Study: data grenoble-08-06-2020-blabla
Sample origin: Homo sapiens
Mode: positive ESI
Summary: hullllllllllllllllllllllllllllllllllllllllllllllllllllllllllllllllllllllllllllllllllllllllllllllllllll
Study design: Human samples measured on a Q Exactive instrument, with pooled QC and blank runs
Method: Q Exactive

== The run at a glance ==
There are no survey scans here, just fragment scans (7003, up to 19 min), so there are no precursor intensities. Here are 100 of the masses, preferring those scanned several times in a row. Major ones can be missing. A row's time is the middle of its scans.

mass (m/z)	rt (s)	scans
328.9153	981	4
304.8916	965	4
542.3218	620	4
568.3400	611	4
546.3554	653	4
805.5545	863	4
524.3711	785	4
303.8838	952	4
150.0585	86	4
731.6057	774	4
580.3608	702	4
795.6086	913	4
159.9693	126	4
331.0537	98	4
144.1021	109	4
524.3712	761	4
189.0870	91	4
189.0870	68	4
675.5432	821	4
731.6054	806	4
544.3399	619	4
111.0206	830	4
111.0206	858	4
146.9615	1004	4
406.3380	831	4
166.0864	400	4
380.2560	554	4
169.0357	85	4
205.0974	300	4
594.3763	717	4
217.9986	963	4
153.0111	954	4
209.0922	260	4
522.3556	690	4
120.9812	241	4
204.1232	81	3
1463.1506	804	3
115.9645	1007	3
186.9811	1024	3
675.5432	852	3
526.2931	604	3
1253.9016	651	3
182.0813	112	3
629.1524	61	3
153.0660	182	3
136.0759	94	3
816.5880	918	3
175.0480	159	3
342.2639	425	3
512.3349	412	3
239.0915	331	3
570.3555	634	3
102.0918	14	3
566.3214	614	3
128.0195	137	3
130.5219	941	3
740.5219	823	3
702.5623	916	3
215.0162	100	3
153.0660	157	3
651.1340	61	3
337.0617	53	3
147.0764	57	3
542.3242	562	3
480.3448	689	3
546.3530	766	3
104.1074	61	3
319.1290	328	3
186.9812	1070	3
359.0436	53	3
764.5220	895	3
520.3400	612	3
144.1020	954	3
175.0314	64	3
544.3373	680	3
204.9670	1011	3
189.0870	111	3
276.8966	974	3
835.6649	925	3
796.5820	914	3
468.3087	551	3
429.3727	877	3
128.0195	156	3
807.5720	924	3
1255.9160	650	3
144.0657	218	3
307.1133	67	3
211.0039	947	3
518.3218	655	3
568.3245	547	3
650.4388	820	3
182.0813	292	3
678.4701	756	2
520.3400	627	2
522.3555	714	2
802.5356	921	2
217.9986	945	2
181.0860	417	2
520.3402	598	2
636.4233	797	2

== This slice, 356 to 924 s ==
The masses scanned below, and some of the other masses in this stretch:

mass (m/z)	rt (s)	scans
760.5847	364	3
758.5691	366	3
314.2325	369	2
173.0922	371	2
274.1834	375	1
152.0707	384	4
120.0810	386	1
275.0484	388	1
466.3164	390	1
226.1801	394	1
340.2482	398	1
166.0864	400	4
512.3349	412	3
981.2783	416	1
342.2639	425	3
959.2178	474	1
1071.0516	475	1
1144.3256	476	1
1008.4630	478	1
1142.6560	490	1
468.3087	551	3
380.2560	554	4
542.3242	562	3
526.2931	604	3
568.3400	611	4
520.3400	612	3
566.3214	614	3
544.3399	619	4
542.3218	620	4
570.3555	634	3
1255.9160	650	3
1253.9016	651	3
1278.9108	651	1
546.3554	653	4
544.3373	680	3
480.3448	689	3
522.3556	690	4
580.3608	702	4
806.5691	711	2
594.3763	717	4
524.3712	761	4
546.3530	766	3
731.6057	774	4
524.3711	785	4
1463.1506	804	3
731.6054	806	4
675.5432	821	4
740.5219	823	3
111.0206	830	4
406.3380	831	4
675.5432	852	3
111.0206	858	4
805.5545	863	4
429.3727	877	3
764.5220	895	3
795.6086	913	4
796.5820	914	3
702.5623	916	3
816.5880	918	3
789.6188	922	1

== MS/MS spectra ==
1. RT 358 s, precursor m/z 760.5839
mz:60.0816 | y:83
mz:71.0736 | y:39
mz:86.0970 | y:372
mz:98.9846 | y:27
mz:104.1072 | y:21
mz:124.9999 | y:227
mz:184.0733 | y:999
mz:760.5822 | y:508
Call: phosphatidylcholine; PC 34:1; C42H82NO8P; [M+H]+.
Peaks:
  760.5822 precursor
  184.0733 C5H15NO4P+
  124.9999 C2H6O4P+
  86.0970 C5H12N+
  60.0816 C3H10N+

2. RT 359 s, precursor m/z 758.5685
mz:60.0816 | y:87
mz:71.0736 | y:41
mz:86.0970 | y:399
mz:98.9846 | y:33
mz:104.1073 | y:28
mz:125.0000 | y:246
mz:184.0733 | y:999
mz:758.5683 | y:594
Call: [M+H]+ of PC 34:2, C42H80NO8P (rule-based lipid annotation). Sum composition; the individual chains are not resolved.
Peaks:
  758.5683 precursor
  184.0733 C5H15NO4P+
  125.0000 C2H6O4P+
  86.0970 C5H12N+
  60.0816 C3H10N+

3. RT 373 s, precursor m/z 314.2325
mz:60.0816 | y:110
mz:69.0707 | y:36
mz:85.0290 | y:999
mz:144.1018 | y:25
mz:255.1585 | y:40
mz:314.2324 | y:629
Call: Fragments are those of a acylcarnitine. Mass fits CAR 10:1, C17H31NO4, as [M+H]+. The chain is known only by its carbons and double bonds.
Peaks:
  314.2324 precursor
  85.0290 C4H5O2+
  60.0816 C3H10N+

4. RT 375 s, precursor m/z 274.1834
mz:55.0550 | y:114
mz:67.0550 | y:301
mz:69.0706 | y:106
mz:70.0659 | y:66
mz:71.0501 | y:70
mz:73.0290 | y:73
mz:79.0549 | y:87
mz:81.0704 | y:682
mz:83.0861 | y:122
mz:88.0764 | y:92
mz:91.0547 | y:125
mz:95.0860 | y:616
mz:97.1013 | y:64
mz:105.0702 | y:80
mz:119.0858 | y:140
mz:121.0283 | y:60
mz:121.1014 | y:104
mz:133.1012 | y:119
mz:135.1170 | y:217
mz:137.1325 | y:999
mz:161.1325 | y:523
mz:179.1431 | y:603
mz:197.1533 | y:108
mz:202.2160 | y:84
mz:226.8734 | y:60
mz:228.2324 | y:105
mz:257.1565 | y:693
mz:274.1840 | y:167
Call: Ion formula C14H28NO2S+; adduct and structure open.
Peaks:
  274.1840 precursor
  179.1431 C12H19O+
  161.1325 C12H17+
  137.1325 C10H17+
  135.1170 C10H15+
  133.1012 C10H13+
  121.1014 C9H13+
  119.0858 C9H11+
  105.0702 C8H9+
  97.1013 C7H13+
  95.0860 C7H11+
  91.0547 C7H7+
  88.0764 C4H10NO+
  83.0861 C6H11+
  81.0704 C6H9+
  79.0549 C6H7+
  73.0290 C3H5O2+
  71.0501 C4H7O+
  70.0659 C4H8N+
  69.0706 C5H9+
  67.0550 C5H7+
  55.0550 C4H7+

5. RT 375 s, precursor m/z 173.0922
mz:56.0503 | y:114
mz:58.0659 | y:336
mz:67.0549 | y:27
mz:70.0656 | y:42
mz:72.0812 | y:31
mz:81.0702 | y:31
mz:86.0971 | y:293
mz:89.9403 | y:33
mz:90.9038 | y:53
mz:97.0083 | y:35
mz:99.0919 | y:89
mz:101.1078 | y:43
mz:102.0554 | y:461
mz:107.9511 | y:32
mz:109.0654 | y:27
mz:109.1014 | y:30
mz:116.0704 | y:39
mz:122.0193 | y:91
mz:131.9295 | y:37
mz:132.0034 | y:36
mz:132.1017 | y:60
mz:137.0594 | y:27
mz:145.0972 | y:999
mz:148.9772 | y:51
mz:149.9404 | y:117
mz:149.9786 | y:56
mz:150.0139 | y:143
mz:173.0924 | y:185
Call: Ion formula C7H13N2O3+; adduct and structure open. Class: Carboxylic acids and derivatives.
Peaks:
  173.0924 precursor
  145.0972 C6H13N2O2+ (loss of CO)
  102.0554 C4H8NO2+ (loss of C3H5NO)
  101.1078 C5H13N2+ (loss of C2O3)
  99.0919 C5H11N2+ (loss of C2H2O3)
  86.0971 C5H12N+ (loss of C2HNO3)
  70.0656 C4H8N+
  58.0659 C3H8N+
  56.0503 C3H6N+

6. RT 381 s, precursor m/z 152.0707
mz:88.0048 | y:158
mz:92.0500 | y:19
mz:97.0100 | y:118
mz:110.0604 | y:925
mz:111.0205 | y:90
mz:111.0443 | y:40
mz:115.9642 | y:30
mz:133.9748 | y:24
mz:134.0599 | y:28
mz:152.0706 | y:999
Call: [M+H]+ of C8H9NO2: Acetaminophen, CC(=O)Nc1ccc(O)cc1.
Peaks:
  152.0706 precursor
  111.0443 C6H7O2+ (loss of C2H3N)
  110.0604 C6H8NO+ (loss of C2H2O)
Ranked candidates for C8H9NO2 [M+H]+:
  Acetaminophen, CC(=O)Nc1ccc(O)cc1 0.96
  none of these 0.04

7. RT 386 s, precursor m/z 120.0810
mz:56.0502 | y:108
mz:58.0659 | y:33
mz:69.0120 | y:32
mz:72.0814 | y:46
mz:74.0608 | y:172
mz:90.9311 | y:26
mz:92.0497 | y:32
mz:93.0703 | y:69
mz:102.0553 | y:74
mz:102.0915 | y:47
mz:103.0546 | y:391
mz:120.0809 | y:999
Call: Ion formula C8H10N+; adduct and structure open.
Peaks:
  120.0809 precursor
  103.0546 C8H7+ (loss of NH3)
  93.0703 C7H9+ (loss of HCN)
  92.0497 C6H6N+ (loss of C2H4)
  56.0502 C3H6N+ (loss of C5H4)

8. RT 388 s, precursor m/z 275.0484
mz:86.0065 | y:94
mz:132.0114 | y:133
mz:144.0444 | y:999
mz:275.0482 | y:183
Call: Ion C13H11N2O3S+, likely [M+H]+ of C13H10N2O3S; structure open.
Peaks:
  275.0482 precursor
  144.0444 C9H6NO+
  132.0114 C4H6NO2S+
  86.0065 C3H4NS+
Ranked candidates for C13H10N2O3S [M+H]+:
  Indolokine A4, O=C(C1=NC(C(=O)O)CS1)c1c[nH]c2ccccc12 0.49
  none of these 0.51

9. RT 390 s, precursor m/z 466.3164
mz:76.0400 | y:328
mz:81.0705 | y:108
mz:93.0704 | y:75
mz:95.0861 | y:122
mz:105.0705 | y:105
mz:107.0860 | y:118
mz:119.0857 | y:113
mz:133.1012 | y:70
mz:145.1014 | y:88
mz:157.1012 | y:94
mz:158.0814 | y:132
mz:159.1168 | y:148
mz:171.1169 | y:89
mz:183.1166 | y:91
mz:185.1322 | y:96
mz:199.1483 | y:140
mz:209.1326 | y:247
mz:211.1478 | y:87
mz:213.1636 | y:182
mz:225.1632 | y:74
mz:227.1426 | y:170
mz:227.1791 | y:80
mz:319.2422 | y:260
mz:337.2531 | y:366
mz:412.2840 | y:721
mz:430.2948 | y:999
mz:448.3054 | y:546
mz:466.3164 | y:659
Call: [M+H]+ of glycocholic acid (C26H43NO6); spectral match. CC12C(O)CC3C(C(O)CC4CC(O)CCC43C)C1CCC2C(C)CCC(=O)NCC(=O)O A positional isomer or stereoisomer could give the same spectrum. Compound class: Lipids and lipid-like molecules / Steroids and steroid derivatives.
Peaks:
  466.3164 precursor
  412.2840 C23H40O6+•
  337.2531 C24H33O+
  319.2422 C24H31+
  213.1636 C16H21+
  209.1326 C16H17+
  199.1483 C15H19+
  183.1166 C14H15+
  171.1169 C13H15+
  159.1168 C12H15+
  158.0814 C7H12NO3+ (piece *C(C)CCC(=O)NCC(=O)O)
  157.1012 C12H13+
  145.1014 C11H13+
  133.1012 C10H13+
  119.0857 C9H11+
  107.0860 C8H11+
  105.0705 C8H9+
  95.0861 C7H11+
  93.0704 C7H9+
  81.0705 C6H9+
  76.0400 C2H6NO2+

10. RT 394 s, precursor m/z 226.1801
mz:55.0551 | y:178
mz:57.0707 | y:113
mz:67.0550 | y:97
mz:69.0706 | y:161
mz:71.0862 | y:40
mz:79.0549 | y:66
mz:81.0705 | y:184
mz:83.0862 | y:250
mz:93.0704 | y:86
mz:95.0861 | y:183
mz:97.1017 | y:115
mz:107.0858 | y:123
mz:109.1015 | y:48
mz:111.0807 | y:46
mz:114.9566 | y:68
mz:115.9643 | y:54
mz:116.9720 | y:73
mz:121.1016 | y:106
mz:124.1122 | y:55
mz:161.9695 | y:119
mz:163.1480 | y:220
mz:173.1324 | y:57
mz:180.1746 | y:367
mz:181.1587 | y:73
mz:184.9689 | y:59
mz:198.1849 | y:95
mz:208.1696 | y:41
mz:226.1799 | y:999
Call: Ion formula C13H24NO2+; adduct and structure open.
Peaks:
  226.1799 precursor
  208.1696 C13H22NO+ (loss of H2O)
  181.1587 C12H21O+ (loss of CH3NO)
  180.1746 C12H22N+ (loss of CH2O2)
  173.1324 C13H17+ (loss of 2 H2O + NH3)
  163.1480 C12H19+ (loss of CH5NO2)
  124.1122 C8H14N+
  121.1016 C9H13+
  111.0807 C7H11O+
  109.1015 C8H13+
  107.0858 C8H11+
  97.1017 C7H13+
  95.0861 C7H11+
  93.0704 C7H9+
  83.0862 C6H11+
  81.0705 C6H9+
  79.0549 C6H7+
  71.0862 C5H11+
  69.0706 C5H9+
  67.0550 C5H7+
  57.0707 C4H9+
  55.0551 C4H7+

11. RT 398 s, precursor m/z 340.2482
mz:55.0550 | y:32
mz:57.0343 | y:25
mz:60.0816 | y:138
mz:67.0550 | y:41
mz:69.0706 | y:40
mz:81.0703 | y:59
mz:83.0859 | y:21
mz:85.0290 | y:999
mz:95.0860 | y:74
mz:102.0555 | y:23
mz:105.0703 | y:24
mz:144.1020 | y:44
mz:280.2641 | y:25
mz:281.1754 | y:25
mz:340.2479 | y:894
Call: Lipid: CAR 12:2 (C19H33NO4, [M+H]+). Double-bond position and branching are not determined.
Peaks:
  340.2479 precursor
  144.1020 C7H14NO2+
  95.0860 C7H11+
  85.0290 C4H5O2+
  81.0703 C6H9+
  69.0706 C5H9+
  67.0550 C5H7+
  60.0816 C3H10N+

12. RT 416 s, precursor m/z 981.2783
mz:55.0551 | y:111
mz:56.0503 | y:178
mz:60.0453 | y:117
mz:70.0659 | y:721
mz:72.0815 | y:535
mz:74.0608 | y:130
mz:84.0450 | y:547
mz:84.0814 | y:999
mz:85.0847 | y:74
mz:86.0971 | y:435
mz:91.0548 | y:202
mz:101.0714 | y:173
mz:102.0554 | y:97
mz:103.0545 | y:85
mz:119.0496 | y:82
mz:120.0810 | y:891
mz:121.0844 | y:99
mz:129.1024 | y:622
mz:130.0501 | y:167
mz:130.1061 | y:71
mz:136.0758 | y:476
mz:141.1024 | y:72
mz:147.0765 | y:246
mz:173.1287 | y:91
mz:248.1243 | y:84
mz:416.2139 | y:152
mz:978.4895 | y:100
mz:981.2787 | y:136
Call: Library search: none. No confident formula. Fragments with one fitting formula: 173.1287 C8H17N2O2+, 147.0765 C5H11N2O3+, 141.1024 C7H13N2O+, 136.0758 C8H10NO+, 130.0501 C5H8NO3+, 129.1024 C6H13N2O+, 120.0810 C8H10N+, 103.0545 C8H7+, 102.0554 C4H8NO2+, 101.0714 C4H9N2O+, 91.0548 C7H7+, 86.0971 C5H12N+, 84.0814 C5H10N+, 84.0450 C4H6NO+, 74.0608 C3H8NO+, 72.0815 C4H10N+, 70.0659 C4H8N+. Possible markers: 136.0758 (tyrosine immonium), 120.0810 (phenylalanine immonium), 91.0548 (benzyl or tropylium).

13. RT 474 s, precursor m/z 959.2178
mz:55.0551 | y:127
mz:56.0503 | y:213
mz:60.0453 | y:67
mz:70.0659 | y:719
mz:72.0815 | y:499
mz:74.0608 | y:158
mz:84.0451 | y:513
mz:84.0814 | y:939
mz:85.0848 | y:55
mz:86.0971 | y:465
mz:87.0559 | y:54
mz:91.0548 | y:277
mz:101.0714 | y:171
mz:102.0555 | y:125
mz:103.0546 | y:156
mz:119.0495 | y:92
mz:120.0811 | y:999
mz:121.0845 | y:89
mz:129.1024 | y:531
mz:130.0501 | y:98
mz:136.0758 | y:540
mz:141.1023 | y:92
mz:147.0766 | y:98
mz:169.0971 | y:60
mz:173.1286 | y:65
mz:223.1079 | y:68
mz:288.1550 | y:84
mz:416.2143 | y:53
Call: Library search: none. No confident formula. Fragments with one fitting formula: 147.0766 C5H11N2O3+, 141.1023 C7H13N2O+, 136.0758 C8H10NO+, 130.0501 C5H8NO3+, 129.1024 C6H13N2O+, 120.0811 C8H10N+, 103.0546 C8H7+, 102.0555 C4H8NO2+, 101.0714 C4H9N2O+, 91.0548 C7H7+, 87.0559 C3H7N2O+, 86.0971 C5H12N+, 84.0814 C5H10N+, 84.0451 C4H6NO+, 74.0608 C3H8NO+, 72.0815 C4H10N+, 70.0659 C4H8N+. Possible markers: 136.0758 (tyrosine immonium), 120.0811 (phenylalanine immonium), 91.0548 (benzyl or tropylium).

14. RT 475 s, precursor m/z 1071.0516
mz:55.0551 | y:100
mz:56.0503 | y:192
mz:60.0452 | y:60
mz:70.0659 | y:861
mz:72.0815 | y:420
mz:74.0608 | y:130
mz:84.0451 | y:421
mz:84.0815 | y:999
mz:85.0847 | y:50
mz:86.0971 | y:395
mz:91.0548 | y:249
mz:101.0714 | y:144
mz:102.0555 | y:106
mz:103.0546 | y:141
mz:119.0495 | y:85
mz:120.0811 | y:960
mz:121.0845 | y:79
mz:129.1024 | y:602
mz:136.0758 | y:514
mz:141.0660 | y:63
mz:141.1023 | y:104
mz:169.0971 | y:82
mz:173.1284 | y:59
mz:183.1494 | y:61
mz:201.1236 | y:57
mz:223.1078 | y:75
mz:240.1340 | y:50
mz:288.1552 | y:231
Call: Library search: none. No confident formula. Fragments with one fitting formula: 141.1023 C7H13N2O+, 141.0660 C6H9N2O2+, 136.0758 C8H10NO+, 129.1024 C6H13N2O+, 120.0811 C8H10N+, 103.0546 C8H7+, 102.0555 C4H8NO2+, 101.0714 C4H9N2O+, 91.0548 C7H7+, 86.0971 C5H12N+, 84.0815 C5H10N+, 84.0451 C4H6NO+, 74.0608 C3H8NO+, 72.0815 C4H10N+, 70.0659 C4H8N+. Possible markers: 136.0758 (tyrosine immonium), 120.0811 (phenylalanine immonium), 91.0548 (benzyl or tropylium).

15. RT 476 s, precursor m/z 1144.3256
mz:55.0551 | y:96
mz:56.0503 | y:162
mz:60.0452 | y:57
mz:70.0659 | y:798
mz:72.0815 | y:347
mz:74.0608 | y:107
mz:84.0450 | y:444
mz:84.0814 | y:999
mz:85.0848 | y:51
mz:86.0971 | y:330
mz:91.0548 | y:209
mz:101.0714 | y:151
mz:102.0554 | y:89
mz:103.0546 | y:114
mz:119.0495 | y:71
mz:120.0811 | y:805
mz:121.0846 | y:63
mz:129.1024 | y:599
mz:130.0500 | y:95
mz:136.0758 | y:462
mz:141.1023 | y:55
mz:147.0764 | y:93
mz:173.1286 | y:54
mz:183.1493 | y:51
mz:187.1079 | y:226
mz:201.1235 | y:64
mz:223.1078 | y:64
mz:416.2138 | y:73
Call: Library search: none. No confident formula. Fragments with one fitting formula: 141.1023 C7H13N2O+, 136.0758 C8H10NO+, 130.0500 C5H8NO3+, 129.1024 C6H13N2O+, 120.0811 C8H10N+, 103.0546 C8H7+, 102.0554 C4H8NO2+, 101.0714 C4H9N2O+, 91.0548 C7H7+, 86.0971 C5H12N+, 84.0814 C5H10N+, 84.0450 C4H6NO+, 74.0608 C3H8NO+, 72.0815 C4H10N+, 70.0659 C4H8N+. Possible markers: 136.0758 (tyrosine immonium), 120.0811 (phenylalanine immonium), 91.0548 (benzyl or tropylium).

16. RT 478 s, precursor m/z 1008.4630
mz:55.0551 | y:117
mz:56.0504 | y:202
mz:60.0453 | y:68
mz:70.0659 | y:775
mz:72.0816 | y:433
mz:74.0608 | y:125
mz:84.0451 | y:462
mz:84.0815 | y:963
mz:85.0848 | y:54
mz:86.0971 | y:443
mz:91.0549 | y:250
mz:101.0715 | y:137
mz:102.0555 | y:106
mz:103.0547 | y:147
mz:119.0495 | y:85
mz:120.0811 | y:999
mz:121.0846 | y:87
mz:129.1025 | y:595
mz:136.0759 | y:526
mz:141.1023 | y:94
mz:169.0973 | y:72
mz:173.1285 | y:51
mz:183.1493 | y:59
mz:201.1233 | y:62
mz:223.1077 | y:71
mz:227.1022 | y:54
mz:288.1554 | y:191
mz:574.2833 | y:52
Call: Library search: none. No confident formula. Fragments with one fitting formula: 169.0973 C8H13N2O2+, 141.1023 C7H13N2O+, 136.0759 C8H10NO+, 129.1025 C6H13N2O+, 120.0811 C8H10N+, 103.0547 C8H7+, 102.0555 C4H8NO2+, 101.0715 C4H9N2O+, 91.0549 C7H7+, 86.0971 C5H12N+, 84.0815 C5H10N+, 84.0451 C4H6NO+, 74.0608 C3H8NO+, 72.0816 C4H10N+, 70.0659 C4H8N+. Possible markers: 136.0759 (tyrosine immonium), 120.0811 (phenylalanine immonium), 91.0549 (benzyl or tropylium).

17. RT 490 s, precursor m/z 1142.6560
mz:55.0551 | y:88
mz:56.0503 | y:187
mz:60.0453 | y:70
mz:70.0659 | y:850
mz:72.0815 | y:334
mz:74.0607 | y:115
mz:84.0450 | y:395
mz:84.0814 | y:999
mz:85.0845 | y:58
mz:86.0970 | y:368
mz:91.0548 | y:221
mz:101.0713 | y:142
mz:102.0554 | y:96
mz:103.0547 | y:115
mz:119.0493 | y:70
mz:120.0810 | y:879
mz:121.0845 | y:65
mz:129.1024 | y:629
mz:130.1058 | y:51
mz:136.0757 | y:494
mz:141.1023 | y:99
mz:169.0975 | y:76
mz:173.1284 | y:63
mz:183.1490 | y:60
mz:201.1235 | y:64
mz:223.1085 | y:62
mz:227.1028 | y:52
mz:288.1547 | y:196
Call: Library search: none. No confident formula. Fragments with one fitting formula: 169.0975 C8H13N2O2+, 141.1023 C7H13N2O+, 136.0757 C8H10NO+, 129.1024 C6H13N2O+, 120.0810 C8H10N+, 103.0547 C8H7+, 102.0554 C4H8NO2+, 101.0713 C4H9N2O+, 91.0548 C7H7+, 86.0970 C5H12N+, 84.0814 C5H10N+, 84.0450 C4H6NO+, 74.0607 C3H8NO+, 72.0815 C4H10N+, 70.0659 C4H8N+. Possible markers: 136.0757 (tyrosine immonium), 120.0810 (phenylalanine immonium), 91.0548 (benzyl or tropylium).

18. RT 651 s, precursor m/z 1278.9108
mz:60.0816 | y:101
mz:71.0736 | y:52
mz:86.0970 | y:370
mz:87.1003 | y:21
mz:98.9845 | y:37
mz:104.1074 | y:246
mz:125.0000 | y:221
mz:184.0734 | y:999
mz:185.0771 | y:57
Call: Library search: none. No confident formula. Fragments with one fitting formula: 104.1074 C5H14NO+, 86.0970 C5H12N+. Possible markers: 104.1074 (choline).

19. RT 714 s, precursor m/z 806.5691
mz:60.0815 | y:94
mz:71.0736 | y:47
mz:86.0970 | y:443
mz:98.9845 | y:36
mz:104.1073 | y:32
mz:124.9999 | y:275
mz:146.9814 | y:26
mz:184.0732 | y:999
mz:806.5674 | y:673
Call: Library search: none. No confident formula. Fragments with one fitting formula: 86.0970 C5H12N+, 60.0815 C3H10N+.

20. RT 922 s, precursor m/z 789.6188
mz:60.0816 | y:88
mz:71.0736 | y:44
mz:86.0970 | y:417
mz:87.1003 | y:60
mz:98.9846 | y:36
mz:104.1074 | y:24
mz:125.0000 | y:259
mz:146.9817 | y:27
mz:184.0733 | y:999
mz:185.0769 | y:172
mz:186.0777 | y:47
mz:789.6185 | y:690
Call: Likely the lipid PC 36:1 (C44H86NO8P, [M+H]+). The selected precursor is its M+1 isotope peak.

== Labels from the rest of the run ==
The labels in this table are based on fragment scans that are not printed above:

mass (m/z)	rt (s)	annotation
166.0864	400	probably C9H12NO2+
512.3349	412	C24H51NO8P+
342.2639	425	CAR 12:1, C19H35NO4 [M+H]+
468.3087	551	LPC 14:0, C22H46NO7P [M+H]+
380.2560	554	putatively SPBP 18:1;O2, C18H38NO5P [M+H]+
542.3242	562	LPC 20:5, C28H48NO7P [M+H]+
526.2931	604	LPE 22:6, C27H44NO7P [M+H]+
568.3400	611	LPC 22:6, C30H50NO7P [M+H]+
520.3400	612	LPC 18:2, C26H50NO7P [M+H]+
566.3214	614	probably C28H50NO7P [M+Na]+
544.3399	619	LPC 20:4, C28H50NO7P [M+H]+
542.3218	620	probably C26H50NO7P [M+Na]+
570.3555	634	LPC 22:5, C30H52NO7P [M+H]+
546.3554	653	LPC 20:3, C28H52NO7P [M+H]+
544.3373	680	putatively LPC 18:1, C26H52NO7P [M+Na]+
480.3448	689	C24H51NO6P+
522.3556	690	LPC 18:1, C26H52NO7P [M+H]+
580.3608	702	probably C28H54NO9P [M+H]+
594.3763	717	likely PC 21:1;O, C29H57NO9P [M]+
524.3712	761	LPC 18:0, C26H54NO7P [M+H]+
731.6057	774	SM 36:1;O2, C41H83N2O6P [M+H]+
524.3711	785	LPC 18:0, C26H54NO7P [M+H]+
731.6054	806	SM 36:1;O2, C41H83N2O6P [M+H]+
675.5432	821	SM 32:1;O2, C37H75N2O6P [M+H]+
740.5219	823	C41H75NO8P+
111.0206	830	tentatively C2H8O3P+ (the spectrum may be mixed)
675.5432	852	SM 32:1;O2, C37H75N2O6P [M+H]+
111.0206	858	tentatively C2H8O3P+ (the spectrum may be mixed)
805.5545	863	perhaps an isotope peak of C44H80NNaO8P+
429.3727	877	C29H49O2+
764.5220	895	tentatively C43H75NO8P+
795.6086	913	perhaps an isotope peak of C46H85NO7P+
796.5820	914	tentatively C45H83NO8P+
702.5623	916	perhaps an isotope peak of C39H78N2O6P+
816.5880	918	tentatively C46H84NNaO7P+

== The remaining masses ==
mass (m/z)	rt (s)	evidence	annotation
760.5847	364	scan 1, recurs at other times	PC 34:1, C42H82NO8P [M+H]+ (perhaps background, or a peak's tail)
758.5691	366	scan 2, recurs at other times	PC 34:2, C42H80NO8P [M+H]+ (perhaps background, or a peak's tail)
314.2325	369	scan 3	CAR 10:1, C17H31NO4 [M+H]+
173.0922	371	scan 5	C7H13N2O3+
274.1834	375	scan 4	C14H28NO2S+
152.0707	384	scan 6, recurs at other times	Acetaminophen, C8H9NO2 [M+H]+ (perhaps background, or a peak's tail)
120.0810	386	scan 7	C8H10N+
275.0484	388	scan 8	probably C13H10N2O3S [M+H]+
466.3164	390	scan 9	putatively glycocholic acid, C26H43NO6 [M+H]+
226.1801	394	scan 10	C13H24NO2+
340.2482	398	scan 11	CAR 12:2, C19H33NO4 [M+H]+
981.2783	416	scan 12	no label
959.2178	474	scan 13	no label
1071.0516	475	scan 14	no label
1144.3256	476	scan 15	no label
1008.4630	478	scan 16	no label
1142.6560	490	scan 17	no label
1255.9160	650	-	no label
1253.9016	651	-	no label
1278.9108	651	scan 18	no label
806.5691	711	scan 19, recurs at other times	no label (perhaps background, or a peak's tail)
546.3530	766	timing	probably [M+Na]+ of the molecule that gives 524.3712 (LPC 18:0)
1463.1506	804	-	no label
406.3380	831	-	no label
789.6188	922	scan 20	perhaps an isotope peak of C44H87NO8P+

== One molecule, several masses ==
- At 761 s, 2 masses probably come from one molecule, LPC 18:0 (C26H54NO7P): 524.3712 [M+H]+ and 546.3530 [M+Na]+.